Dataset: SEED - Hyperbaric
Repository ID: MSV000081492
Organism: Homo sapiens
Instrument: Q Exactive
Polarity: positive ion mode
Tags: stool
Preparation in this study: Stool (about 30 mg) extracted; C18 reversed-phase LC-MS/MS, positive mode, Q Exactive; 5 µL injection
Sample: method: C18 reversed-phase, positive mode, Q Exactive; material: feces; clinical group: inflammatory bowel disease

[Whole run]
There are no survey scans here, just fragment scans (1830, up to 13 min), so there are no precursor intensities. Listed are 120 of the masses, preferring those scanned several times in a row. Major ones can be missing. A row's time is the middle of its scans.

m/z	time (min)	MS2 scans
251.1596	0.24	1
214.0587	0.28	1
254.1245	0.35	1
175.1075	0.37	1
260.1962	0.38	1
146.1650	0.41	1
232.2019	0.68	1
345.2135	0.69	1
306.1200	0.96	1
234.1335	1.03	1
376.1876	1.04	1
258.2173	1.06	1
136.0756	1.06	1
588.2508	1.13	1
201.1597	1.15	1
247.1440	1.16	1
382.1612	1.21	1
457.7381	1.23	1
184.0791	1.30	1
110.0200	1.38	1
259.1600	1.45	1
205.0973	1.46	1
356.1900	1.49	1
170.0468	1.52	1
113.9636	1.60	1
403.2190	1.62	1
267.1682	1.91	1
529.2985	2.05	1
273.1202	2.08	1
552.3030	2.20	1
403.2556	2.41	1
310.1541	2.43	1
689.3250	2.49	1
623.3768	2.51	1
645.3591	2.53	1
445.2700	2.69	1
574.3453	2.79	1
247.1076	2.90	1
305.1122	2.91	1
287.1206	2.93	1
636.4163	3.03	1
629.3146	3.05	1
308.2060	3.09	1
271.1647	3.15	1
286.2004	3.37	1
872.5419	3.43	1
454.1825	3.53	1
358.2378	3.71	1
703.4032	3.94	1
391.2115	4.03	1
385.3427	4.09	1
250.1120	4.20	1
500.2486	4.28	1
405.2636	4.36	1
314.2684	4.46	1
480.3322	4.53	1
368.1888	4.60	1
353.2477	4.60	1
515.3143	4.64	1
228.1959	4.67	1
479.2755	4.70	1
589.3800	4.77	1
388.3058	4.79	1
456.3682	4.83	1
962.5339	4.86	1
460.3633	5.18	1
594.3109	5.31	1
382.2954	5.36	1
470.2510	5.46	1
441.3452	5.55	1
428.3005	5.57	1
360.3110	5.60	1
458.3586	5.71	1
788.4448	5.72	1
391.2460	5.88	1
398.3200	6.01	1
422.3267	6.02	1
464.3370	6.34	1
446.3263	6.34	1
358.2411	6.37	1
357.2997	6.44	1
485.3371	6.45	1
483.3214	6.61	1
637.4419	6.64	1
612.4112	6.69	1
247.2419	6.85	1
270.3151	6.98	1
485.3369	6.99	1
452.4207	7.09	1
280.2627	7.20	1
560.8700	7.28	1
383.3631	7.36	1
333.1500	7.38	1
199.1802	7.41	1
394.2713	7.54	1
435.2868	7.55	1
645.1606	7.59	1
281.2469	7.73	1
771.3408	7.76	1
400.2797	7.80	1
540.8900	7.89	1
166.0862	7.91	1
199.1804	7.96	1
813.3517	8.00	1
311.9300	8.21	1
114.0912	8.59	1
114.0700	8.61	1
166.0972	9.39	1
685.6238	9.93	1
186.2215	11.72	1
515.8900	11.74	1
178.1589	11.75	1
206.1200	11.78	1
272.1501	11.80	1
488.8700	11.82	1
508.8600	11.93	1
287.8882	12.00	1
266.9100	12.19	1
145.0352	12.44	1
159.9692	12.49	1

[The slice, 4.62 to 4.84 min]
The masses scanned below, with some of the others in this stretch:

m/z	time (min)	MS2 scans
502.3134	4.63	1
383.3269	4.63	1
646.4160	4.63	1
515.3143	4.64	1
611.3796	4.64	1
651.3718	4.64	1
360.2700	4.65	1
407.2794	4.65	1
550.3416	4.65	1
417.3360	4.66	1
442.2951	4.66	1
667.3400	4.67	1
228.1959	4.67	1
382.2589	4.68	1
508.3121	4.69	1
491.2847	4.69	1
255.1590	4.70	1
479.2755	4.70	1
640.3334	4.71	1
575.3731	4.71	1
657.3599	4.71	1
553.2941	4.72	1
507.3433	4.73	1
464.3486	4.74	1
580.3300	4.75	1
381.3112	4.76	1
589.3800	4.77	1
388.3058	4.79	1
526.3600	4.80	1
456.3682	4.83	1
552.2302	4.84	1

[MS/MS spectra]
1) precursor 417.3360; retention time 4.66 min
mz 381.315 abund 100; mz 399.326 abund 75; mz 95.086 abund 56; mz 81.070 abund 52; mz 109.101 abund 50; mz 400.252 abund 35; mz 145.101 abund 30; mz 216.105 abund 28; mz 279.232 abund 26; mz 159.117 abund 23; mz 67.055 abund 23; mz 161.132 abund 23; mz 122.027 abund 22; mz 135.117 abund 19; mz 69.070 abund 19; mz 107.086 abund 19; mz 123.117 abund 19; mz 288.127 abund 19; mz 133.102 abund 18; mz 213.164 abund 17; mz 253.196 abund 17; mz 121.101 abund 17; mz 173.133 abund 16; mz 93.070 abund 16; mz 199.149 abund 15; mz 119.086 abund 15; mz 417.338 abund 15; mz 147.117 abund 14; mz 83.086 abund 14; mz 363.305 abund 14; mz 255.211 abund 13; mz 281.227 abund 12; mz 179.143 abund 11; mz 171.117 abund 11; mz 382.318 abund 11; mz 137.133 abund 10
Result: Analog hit: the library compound | CC(C)CCCC(C)C1CCC2C3CC4OC45CC(O)CCC5(C)C3CCC12C | [M+H]+ | delta +13.9793 | +O -H2. Formula C27H44O3, [M+H]+. Treat the relationship as a lead only.
Peak assignments: 417.338 = precursor | 399.326 = C27H43O2+ (loss of H2O) | 381.315 = C27H41O+ (loss of 2 H2O) | 255.211 = C19H27+ | 213.164 = C16H21+ | 199.149 = C15H19+ | 173.133 = C13H17+ | 171.117 = C13H15+ | 161.132 = C12H17+ | 159.117 = C12H15+ | 147.117 = C11H15+ | 145.101 = C11H13+ | 135.117 = C10H15+ | 133.102 = C10H13+ | 123.117 = C9H15+ | 121.101 = C9H13+ | 119.086 = C9H11+ | 109.101 = C8H13+ | 107.086 = C8H11+ | 95.086 = C7H11+ | 93.070 = C7H9+ | 83.086 = C6H11+ | 81.070 = C6H9+ | 69.070 = C5H9+ | 67.055 = C5H7+

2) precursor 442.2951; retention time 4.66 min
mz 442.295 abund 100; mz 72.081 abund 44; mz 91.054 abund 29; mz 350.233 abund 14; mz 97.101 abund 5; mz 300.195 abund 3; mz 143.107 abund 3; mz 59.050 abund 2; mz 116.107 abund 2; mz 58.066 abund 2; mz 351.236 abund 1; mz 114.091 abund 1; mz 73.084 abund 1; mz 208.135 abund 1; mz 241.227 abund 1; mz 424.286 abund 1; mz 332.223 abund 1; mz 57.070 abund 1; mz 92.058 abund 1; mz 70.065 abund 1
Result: Best ion formula, uncertain: C27H40NO4+.
Possible structures for C27H40NO4 [M]+ (probability): CC(C)(CC(C)(C)c1ccc(OCCOCC[N+](C)(C)Cc2ccccc2)cc1)C(=O)O (in silico) 12% | other 88%
Peak assignments: 442.295 = precursor | 350.233 = C20H32NO4+ (loss of C7H8) | 300.195 = C19H26NO2+ | 143.107 = C8H15O2+ | 116.107 = C6H14NO+ | 97.101 = C7H13+ | 91.054 = C7H7+ | 72.081 = C4H10N+ | 59.050 = C3H7O+

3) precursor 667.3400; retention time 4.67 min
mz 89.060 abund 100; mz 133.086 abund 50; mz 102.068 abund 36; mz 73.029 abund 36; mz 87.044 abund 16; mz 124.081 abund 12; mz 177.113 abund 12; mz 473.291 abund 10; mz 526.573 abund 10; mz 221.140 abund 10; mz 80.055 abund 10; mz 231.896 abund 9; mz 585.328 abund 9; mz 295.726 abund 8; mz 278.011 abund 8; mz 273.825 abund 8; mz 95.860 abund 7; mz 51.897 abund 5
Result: Fragments with one fitting formula: 133.086 C6H13O3+, 89.060 C4H9O2+, 87.044 C4H7O2+, 73.029 C3H5O2+. Often a marker: 133.086 (polyethylene glycol unit), 89.060 (polyethylene glycol unit); isomers are possible. No confident formula. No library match.

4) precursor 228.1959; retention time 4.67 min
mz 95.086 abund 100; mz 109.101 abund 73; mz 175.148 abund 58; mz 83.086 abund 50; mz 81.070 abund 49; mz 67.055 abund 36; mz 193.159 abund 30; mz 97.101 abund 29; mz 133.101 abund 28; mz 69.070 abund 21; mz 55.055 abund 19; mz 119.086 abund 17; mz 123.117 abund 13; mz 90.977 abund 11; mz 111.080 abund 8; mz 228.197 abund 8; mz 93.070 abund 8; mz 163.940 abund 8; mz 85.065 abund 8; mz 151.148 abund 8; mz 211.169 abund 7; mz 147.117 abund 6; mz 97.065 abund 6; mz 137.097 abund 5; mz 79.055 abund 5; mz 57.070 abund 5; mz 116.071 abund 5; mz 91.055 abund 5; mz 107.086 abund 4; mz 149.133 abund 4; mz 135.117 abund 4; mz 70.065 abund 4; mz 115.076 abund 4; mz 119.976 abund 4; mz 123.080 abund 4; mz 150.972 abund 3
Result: Composition C13H26NO2+; not identified further. Likely class: Fatty Acyls.
Peak assignments: 228.197 = precursor | 211.169 = C13H23O2+ (loss of NH3) | 193.159 = C13H21O+ (loss of H2O + NH3) | 175.148 = C13H19+ (loss of 2 H2O + NH3) | 151.148 = C11H19+ (loss of C2H7NO2) | 149.133 = C11H17+ | 147.117 = C11H15+ | 133.101 = C10H13+ | 123.117 = C9H15+ | 119.086 = C9H11+ | 116.071 = C5H10NO2+ | 111.080 = C7H11O+ | 109.101 = C8H13+ | 107.086 = C8H11+ | 97.101 = C7H13+ | 97.065 = C6H9O+ | 95.086 = C7H11+ | 93.070 = C7H9+ | 91.055 = C7H7+ | 85.065 = C5H9O+ | 83.086 = C6H11+ | 81.070 = C6H9+ | 79.055 = C6H7+ | 69.070 = C5H9+ | 67.055 = C5H7+ | 57.070 = C4H9+ | 55.055 = C4H7+

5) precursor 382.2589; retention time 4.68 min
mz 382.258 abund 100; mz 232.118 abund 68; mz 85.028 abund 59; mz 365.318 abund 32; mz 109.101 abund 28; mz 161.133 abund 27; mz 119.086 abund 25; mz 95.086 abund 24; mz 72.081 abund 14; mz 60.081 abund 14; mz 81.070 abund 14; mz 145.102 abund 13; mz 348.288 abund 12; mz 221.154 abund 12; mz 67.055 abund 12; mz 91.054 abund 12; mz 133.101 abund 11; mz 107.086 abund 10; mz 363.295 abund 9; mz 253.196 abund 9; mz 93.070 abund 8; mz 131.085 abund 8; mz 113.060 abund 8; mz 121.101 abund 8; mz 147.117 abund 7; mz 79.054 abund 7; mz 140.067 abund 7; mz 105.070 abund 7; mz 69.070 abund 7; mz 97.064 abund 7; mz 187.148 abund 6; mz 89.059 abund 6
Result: acylcarnitine; CAR 14:3;O; C21H35NO5; [M+H]+.
Peak assignments: 382.258 = precursor | 253.196 = C19H25+ | 232.118 = C10H18NO5+ | 221.154 = C14H21O2+ | 187.148 = C14H19+ | 161.133 = C12H17+ | 147.117 = C11H15+ | 145.102 = C11H13+ | 133.101 = C10H13+ | 131.085 = C10H11+ | 121.101 = C9H13+ | 119.086 = C9H11+ | 113.060 = C6H9O2+ | 109.101 = C8H13+ | 107.086 = C8H11+ | 105.070 = C8H9+ | 97.064 = C6H9O+ | 95.086 = C7H11+ | 93.070 = C7H9+ | 91.054 = C7H7+ | 85.028 = C4H5O2+ | 81.070 = C6H9+ | 79.054 = C6H7+ | 72.081 = C4H10N+ | 69.070 = C5H9+ | 67.055 = C5H7+ | 60.081 = C3H10N+

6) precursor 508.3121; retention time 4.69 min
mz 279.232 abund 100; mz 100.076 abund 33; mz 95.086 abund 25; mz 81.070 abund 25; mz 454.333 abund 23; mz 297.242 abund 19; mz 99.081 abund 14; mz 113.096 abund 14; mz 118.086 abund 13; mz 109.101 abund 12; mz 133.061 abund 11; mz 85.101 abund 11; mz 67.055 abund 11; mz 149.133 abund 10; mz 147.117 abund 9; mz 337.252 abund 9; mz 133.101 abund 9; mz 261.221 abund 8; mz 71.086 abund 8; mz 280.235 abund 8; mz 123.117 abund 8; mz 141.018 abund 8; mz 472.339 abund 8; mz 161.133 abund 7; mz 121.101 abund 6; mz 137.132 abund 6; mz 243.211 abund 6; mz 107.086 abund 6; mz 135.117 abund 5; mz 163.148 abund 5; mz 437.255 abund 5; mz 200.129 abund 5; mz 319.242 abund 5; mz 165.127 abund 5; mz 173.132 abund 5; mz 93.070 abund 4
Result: Best ion formula, uncertain: C24H46NO10+. This scan alone may not settle the call.
Peak assignments: 437.255 = C24H37O7+ | 297.242 = C18H33O3+ | 279.232 = C18H31O2+ | 261.221 = C18H29O+ | 243.211 = C18H27+ | 200.129 = C10H18NO3+ | 173.132 = C13H17+ | 165.127 = C11H17O+ | 163.148 = C12H19+ | 161.133 = C12H17+ | 149.133 = C11H17+ | 147.117 = C11H15+ | 141.018 = C6H5O4+ | 137.132 = C10H17+ | 135.117 = C10H15+ | 133.101 = C10H13+ | 123.117 = C9H15+ | 121.101 = C9H13+ | 113.096 = C7H13O+ | 109.101 = C8H13+ | 107.086 = C8H11+ | 99.081 = C6H11O+ | 95.086 = C7H11+ | 93.070 = C7H9+ | 85.101 = C6H13+ | 81.070 = C6H9+ | 71.086 = C5H11+ | 67.055 = C5H7+

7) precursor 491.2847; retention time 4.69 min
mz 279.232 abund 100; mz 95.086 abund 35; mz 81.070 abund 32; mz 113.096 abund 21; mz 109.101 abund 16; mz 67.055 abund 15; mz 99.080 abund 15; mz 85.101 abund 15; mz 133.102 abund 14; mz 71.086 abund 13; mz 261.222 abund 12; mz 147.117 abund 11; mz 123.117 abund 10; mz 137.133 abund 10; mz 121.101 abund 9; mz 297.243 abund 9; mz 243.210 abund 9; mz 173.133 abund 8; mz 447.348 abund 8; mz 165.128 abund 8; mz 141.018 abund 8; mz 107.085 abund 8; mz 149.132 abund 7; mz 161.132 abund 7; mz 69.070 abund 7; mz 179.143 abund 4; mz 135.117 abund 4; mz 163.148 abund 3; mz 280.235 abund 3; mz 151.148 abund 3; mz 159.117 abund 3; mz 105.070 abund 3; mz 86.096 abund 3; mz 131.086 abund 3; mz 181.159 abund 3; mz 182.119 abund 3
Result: C24H43O10+; most likely C24H42O10 as [M+H]+. No structure assigned. Likely class: Fatty Acyls.
Possible structures for C24H42O10 [M+H]+ (probability): 12-Hydroxy-13-O-glucuronoside-octadec-9Z-enoate, CCCCCC(O)C(CC=CCCCCCCCC(=O)O)OC1OC(C(=O)O)C(O)C(O)C1O 10% | 12-O-Glucuronoside-13-hydroxyoctadec-9Z-enoate, CCCCCC(OC1OC(C(=O)O)C(O)C(O)C1O)C(O)CC=CCCCCCCCC(=O)O 8% | 9-Hydroxy-10-O-glucuronoside-12Z-octadecenoate, CCCCCC=CCC(OC1OC(C(=O)O)C(O)C(O)C1O)C(O)CCCCCCCC(=O)O 7% | 10-Hydroxy-octadec-12Z-enoate-9-glucuronide, CCCCCC=CCC(O)C(CCCCCCCC(=O)O)OC1OC(C(=O)O)C(O)C(O)C1O 3% | other 72%
Peak assignments: 297.243 = C18H33O3+ | 279.232 = C18H31O2+ | 261.222 = C18H29O+ | 243.210 = C18H27+ | 173.133 = C13H17+ | 165.128 = C11H17O+ | 161.132 = C12H17+ | 149.132 = C11H17+ | 147.117 = C11H15+ | 141.018 = C6H5O4+ | 137.133 = C10H17+ | 133.102 = C10H13+ | 123.117 = C9H15+ | 121.101 = C9H13+ | 113.096 = C7H13O+ | 109.101 = C8H13+ | 107.085 = C8H11+ | 99.080 = C6H11O+ | 95.086 = C7H11+ | 85.101 = C6H13+ | 81.070 = C6H9+ | 71.086 = C5H11+ | 69.070 = C5H9+ | 67.055 = C5H7+

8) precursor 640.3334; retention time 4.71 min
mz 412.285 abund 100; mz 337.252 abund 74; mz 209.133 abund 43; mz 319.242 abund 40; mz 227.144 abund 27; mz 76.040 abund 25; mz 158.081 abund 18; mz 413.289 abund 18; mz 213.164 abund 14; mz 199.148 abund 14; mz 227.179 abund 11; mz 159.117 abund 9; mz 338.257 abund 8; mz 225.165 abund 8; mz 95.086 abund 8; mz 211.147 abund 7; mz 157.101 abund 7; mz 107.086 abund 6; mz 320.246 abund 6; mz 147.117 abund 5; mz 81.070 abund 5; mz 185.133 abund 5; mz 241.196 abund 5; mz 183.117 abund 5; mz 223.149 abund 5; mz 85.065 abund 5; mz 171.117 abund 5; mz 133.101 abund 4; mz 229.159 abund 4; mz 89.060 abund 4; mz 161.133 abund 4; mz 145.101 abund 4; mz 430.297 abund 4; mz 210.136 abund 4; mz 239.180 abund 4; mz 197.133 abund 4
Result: Ranked ion formulas (unconfirmed): C32H50NO12+ 0.65. If C32H50NO12+: assigned product ions: 430.297 C26H40NO4+, 412.285 C26H38NO3+, 337.252 C24H33O+, 319.242 C24H31+, 241.196 C18H25+, 229.159 C16H21O+, 227.179 C17H23+, 227.144 C16H19O+, 225.165 C17H21+, 223.149 C17H19+, 213.164 C16H21+, 211.147 C16H19+, 209.133 C16H17+, 199.148 C15H19+, 185.133 C14H17+, 183.117 C14H15+, 171.117 C13H15+, 161.133 C12H17+, 159.117 C12H15+, 158.081 C7H12NO3+, 157.101 C12H13+, 147.117 C11H15+, 145.101 C11H13+, 133.101 C10H13+, 107.086 C8H11+, 95.086 C7H11+, 89.060 C4H9O2+, 85.065 C5H9O+, 81.070 C6H9+. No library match.

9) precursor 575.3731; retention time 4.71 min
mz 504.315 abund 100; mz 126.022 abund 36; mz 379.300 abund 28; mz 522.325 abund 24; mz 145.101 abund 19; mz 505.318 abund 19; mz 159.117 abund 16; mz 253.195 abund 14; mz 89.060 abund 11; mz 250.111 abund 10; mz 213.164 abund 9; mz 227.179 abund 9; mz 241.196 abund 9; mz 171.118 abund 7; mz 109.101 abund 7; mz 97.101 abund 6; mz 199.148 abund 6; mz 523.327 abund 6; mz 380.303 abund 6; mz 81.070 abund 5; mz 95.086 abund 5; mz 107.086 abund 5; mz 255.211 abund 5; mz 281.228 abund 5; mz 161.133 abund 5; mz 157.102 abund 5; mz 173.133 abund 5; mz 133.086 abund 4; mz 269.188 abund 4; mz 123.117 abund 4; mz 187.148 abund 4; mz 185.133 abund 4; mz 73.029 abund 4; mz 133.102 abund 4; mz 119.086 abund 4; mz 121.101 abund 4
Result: [M+NH4]+ of C29H51NO7S; a weak lead is CC(CCCC(C)C1CCC2C3C(O)CC4CC(O)CCC4(C)C3CC(O)C12C)C(=O)NCCS(=O)(=O)O or something close to it. Likely class: Steroids and steroid derivatives.
Possible structures for C29H51NO7S [M+NH4]+ (probability): CC(CCCC(C)C1CCC2C3C(O)CC4CC(O)CCC4(C)C3CC(O)C12C)C(=O)NCCS(=O)(=O)O 27% | CC(CCCC(C)C1CCC2C3C(O)CC4CC(O)CC(O)C4(C)C3CCC12C)C(=O)NCCS(=O)(=O)O 3% | other 70%
Peak assignments: 522.325 = C29H48NO5S+ (loss of 2 H2O + NH3) | 504.315 = C29H46NO4S+ | 281.228 = C21H29+ | 255.211 = C19H27+ | 253.195 = C19H25+ | 250.111 = C10H20NO4S+ | 241.196 = C18H25+ | 227.179 = C17H23+ | 213.164 = C16H21+ | 199.148 = C15H19+ | 187.148 = C14H19+ | 185.133 = C14H17+ | 173.133 = C13H17+ | 171.118 = C13H15+ | 161.133 = C12H17+ | 159.117 = C12H15+ | 157.102 = C12H13+ | 145.101 = C11H13+ | 133.102 = C10H13+ | 126.022 = C2H8NO3S+ | 123.117 = C9H15+ | 109.101 = C8H13+ | 107.086 = C8H11+ | 97.101 = C7H13+ | 95.086 = C7H11+ | 81.070 = C6H9+ | 73.029 = C3H5O2+

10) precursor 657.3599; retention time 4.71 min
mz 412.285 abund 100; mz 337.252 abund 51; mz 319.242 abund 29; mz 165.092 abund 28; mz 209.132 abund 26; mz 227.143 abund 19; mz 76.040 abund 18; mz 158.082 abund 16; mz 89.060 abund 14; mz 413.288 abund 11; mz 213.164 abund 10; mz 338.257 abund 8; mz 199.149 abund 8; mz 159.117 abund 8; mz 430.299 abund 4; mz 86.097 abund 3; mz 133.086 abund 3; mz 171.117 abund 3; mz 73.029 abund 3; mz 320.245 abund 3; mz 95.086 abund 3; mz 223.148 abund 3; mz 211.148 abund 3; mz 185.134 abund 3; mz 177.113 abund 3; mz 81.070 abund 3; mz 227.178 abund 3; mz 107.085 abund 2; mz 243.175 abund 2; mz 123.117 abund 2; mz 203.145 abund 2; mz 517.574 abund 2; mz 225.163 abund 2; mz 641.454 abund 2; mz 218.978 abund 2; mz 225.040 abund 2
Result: Fragments with one fitting formula: 165.092 C10H13O2+, 159.117 C12H15+, 158.082 C7H12NO3+, 89.060 C4H9O2+, 76.040 C2H6NO2+. Ranked ion formulas (unconfirmed): C32H53N2O12+ 0.10. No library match.

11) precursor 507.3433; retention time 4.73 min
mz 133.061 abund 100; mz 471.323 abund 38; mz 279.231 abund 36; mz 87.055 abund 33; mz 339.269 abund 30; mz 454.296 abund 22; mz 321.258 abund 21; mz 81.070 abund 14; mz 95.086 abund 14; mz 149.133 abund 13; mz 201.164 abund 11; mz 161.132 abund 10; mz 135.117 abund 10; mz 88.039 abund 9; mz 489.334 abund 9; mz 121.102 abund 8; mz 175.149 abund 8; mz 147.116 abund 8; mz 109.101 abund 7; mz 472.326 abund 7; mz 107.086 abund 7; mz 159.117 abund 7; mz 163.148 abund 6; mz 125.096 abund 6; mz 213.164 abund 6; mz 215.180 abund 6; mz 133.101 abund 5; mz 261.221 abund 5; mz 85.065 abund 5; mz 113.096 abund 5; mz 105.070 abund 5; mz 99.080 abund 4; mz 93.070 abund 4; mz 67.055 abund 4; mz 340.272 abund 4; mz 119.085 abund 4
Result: Neutral formula C28H46N2O6 ([M+H]+); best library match Asn-UDCA, SMILES CC(CCC(=O)NC(CC(N)=O)C(=O)O)C1CCC2C3C(O)CC4CC(O)CCC4(C)C3CCC12C. Ambiguous: Asn-HDCA (CC(CCC(=O)NC(CC(N)=O)C(=O)O)C1CCC2C3CC(O)C4CC(O)CCC4(C)C3CCC12C) fits too.
Peak assignments: 489.334 = C28H45N2O5+ (loss of H2O) | 471.323 = C28H43N2O4+ (loss of 2 H2O) | 454.296 = C28H40NO4+ (loss of 2 H2O + NH3) | 339.269 = C24H35O+ | 215.180 = C16H23+ | 213.164 = C16H21+ | 201.164 = C15H21+ | 175.149 = C13H19+ | 163.148 = C12H19+ | 161.132 = C12H17+ | 159.117 = C12H15+ | 149.133 = C11H17+ | 147.116 = C11H15+ | 135.117 = C10H15+ | 133.101 = C10H13+ | 133.061 = C4H9N2O3+ | 125.096 = C8H13O+ | 121.102 = C9H13+ | 119.085 = C9H11+ | 109.101 = C8H13+ | 107.086 = C8H11+ | 105.070 = C8H9+ | 95.086 = C7H11+ | 93.070 = C7H9+ | 88.039 = C3H6NO2+ | 87.055 = C3H7N2O+ | 85.065 = C5H9O+ | 81.070 = C6H9+

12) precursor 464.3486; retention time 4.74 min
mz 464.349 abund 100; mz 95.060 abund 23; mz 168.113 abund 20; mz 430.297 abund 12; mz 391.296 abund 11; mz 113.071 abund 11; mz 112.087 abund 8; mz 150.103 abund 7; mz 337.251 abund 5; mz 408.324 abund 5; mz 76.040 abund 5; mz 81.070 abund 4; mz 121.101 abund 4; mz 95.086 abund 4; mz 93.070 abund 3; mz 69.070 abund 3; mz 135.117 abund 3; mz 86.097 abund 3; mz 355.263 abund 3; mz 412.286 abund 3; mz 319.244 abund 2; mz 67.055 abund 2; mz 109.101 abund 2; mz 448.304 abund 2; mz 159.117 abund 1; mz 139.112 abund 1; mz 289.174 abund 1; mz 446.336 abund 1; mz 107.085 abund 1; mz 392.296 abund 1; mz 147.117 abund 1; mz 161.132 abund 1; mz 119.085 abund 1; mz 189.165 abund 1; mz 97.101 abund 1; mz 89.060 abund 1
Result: Formula C26H45N3O4 ([M+H]+), rings plus double bonds: 6. No structure assigned.
Peak assignments: 464.349 = precursor | 446.336 = C26H44N3O3+ (loss of H2O) | 408.324 = C25H44O4+• | 391.296 = C23H39N2O3+ (loss of C3H7NO) | 355.263 = C24H35O2+ | 168.113 = C8H14N3O+ | 159.117 = C12H15+ | 150.103 = C8H12N3+ | 147.117 = C11H15+ | 139.112 = C9H15O+ | 135.117 = C10H15+ | 121.101 = C9H13+ | 113.071 = C5H9N2O+ | 112.087 = C5H10N3+ | 109.101 = C8H13+ | 107.085 = C8H11+ | 95.086 = C7H11+ | 95.060 = C5H7N2+ | 93.070 = C7H9+ | 86.097 = C5H12N+ | 81.070 = C6H9+ | 76.040 = C2H6NO2+ | 69.070 = C5H9+ | 67.055 = C5H7+

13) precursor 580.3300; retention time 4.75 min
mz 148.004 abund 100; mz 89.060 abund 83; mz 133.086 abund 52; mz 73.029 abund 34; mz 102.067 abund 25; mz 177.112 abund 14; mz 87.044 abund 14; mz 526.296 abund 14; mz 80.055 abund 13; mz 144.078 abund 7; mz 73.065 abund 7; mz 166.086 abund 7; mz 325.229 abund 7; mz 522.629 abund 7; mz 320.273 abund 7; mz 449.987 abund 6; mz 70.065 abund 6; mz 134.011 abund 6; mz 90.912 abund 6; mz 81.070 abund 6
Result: Elutes with scan 9, and together they fit one molecule, C29H51NO7S, as [M+NH4]+ there and [M+Na]+ here. That would make the ion C29H51NNaO7S+.
Peak assignments: 166.086 = C9H12NO2+ | 148.004 = C2H7NNaO3S+ | 144.078 = C8H11NNa+ | 87.044 = C4H7O2+ | 81.070 = C6H9+ | 73.065 = C4H9O+ | 73.029 = C3H5O2+ | 70.065 = C4H8N+

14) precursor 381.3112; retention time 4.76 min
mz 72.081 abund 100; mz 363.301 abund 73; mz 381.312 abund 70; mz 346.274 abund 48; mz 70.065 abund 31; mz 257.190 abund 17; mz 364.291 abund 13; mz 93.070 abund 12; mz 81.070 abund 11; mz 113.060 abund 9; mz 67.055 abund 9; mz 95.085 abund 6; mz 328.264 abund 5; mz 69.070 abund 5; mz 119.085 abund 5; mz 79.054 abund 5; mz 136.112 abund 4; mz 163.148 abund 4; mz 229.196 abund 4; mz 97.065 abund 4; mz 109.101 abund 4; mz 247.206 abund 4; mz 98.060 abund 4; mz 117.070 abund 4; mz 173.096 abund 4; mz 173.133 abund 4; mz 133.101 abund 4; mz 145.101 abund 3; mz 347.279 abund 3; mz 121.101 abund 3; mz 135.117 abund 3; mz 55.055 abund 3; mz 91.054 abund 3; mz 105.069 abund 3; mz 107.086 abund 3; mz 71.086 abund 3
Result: C22H41N2O3+; most likely C22H40N2O3 as [M+H]+. No structure assigned.
Possible structures for C22H40N2O3 [M+H]+ (probability): CCCCCC(O)C=CC1CCC(=O)C1CCCCC(=O)NCCCCN (in silico) 10% | other 90%
Peak assignments: 381.312 = precursor | 363.301 = C22H39N2O2+ (loss of H2O) | 346.274 = C22H36NO2+ (loss of H2O + NH3) | 328.264 = C22H34NO+ (loss of 2 H2O + NH3) | 163.148 = C12H19+ | 136.112 = C9H14N+ | 119.085 = C9H11+ | 113.060 = C6H9O2+ | 109.101 = C8H13+ | 97.065 = C6H9O+ | 95.085 = C7H11+ | 93.070 = C7H9+ | 81.070 = C6H9+ | 79.054 = C6H7+ | 72.081 = C4H10N+ | 70.065 = C4H8N+ | 69.070 = C5H9+ | 67.055 = C5H7+

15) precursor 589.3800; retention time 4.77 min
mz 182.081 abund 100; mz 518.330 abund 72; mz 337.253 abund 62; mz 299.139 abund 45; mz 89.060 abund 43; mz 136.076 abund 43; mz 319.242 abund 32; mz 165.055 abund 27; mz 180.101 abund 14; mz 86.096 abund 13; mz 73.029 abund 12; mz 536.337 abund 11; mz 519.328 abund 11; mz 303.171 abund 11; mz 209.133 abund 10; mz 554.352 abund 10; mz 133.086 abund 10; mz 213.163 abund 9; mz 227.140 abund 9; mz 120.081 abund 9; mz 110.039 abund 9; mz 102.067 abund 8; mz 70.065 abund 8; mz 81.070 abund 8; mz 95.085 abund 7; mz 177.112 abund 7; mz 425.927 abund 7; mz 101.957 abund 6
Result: Fragments with one fitting formula: 136.076 C8H10NO+, 133.086 C6H13O3+, 120.081 C8H10N+, 95.085 C7H11+, 89.060 C4H9O2+, 86.096 C5H12N+, 81.070 C6H9+, 73.029 C3H5O2+, 70.065 C4H8N+. Often a marker: 136.076 (tyrosine immonium), 89.060 (polyethylene glycol unit); isomers are possible. No confident formula. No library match.

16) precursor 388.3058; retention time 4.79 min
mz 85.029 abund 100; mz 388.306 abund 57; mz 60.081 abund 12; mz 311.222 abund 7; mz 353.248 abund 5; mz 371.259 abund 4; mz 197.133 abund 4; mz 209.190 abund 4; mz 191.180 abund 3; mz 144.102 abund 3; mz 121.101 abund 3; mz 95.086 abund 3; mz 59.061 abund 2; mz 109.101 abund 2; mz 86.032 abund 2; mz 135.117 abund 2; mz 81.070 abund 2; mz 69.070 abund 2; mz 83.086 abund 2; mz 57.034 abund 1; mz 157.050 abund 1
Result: Lipid: CAR 14:0;O (C21H41NO5, [M+H]+). Only the carbons, unsaturation and extra oxygens of the chain are known.
Peak assignments: 388.306 = precursor | 311.222 = C18H31O4+ | 85.029 = C4H5O2+ | 60.081 = C3H10N+

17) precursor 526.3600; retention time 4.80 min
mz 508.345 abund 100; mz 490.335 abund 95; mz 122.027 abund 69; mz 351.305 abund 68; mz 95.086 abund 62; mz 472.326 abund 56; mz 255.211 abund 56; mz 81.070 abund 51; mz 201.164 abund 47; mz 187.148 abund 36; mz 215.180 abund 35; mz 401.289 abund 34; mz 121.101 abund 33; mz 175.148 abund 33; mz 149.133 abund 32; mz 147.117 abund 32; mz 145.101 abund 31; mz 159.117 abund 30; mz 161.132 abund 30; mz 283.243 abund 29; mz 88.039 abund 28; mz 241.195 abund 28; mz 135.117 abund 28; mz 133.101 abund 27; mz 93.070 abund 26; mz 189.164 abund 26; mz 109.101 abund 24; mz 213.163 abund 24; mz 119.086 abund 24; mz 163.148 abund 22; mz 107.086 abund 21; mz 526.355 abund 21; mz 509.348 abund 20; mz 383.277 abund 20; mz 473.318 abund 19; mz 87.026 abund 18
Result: Fragments with one fitting formula: 163.148 C12H19+, 161.132 C12H17+, 159.117 C12H15+, 149.133 C11H17+, 147.117 C11H15+, 145.101 C11H13+, 135.117 C10H15+, 133.101 C10H13+, 121.101 C9H13+, 119.086 C9H11+, 109.101 C8H13+, 107.086 C8H11+, 95.086 C7H11+, 93.070 C7H9+, 88.039 C3H6NO2+, 81.070 C6H9+. No confident formula. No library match.

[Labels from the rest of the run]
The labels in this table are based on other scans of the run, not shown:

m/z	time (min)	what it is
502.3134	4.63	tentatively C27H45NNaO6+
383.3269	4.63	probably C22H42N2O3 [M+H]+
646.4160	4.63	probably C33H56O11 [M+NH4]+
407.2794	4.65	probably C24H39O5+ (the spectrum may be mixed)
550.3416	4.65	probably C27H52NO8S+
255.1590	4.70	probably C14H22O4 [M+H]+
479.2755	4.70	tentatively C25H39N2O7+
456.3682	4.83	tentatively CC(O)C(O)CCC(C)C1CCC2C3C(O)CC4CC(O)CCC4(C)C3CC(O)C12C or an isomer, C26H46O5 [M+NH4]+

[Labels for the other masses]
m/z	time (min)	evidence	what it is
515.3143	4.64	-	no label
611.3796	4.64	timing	probably [M+H-H2O]+ of the molecule that gives 646.4160 (C33H56O11)
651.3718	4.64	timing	probably [M+Na]+ of the molecule that gives 646.4160 (C33H56O11)
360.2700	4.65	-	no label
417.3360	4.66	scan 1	probably C27H44O3 [M+H]+
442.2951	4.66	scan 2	tentatively C27H40NO4+
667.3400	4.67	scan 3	no label
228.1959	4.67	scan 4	C13H26NO2+
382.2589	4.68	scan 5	CAR 14:3;O, C21H35NO5 [M+H]+
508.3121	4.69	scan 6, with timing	tentatively C24H46NO10+, though it may just be [M+2Na-H]+ of the molecule that gives 464.3486 (C26H45N3O4)
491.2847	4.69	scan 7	probably C24H42O10 [M+H]+
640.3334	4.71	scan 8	no label
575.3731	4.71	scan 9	tentatively CC(CCCC(C)C1CCC2C3C(O)CC4CC(O)CCC4(C)C3CC(O)C12C)C(=O)NCCS(=O)(=O)O or an isomer, C29H51NO7S [M+NH4]+
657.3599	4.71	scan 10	no label
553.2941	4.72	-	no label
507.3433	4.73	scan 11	putatively Asn-UDCA or an isomer, C28H46N2O6 [M+H]+
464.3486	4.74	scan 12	probably C26H45N3O4 [M+H]+
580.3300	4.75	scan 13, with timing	probably [M+Na]+ of the molecule that gives 575.3731 (C29H51NO7S)
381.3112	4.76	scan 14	probably C22H40N2O3 [M+H]+
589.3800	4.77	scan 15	no label
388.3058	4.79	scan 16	CAR 14:0;O, C21H41NO5 [M+H]+
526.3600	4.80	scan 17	no label
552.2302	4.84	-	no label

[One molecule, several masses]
- At 4.63 min, 3 masses probably come from one molecule, C33H56O11: 646.4160 [M+NH4]+, 651.3718 [M+Na]+ and 611.3796 [M+H-H2O]+.
- At 4.71 min, 2 masses probably come from one molecule, tentatively CC(CCCC(C)C1CCC2C3C(O)CC4CC(O)CCC4(C)C3CC(O)C12C)C(=O)NCCS(=O)(=O)O or an isomer (C29H51NO7S): 575.3731 [M+NH4]+ and 580.3300 [M+Na]+.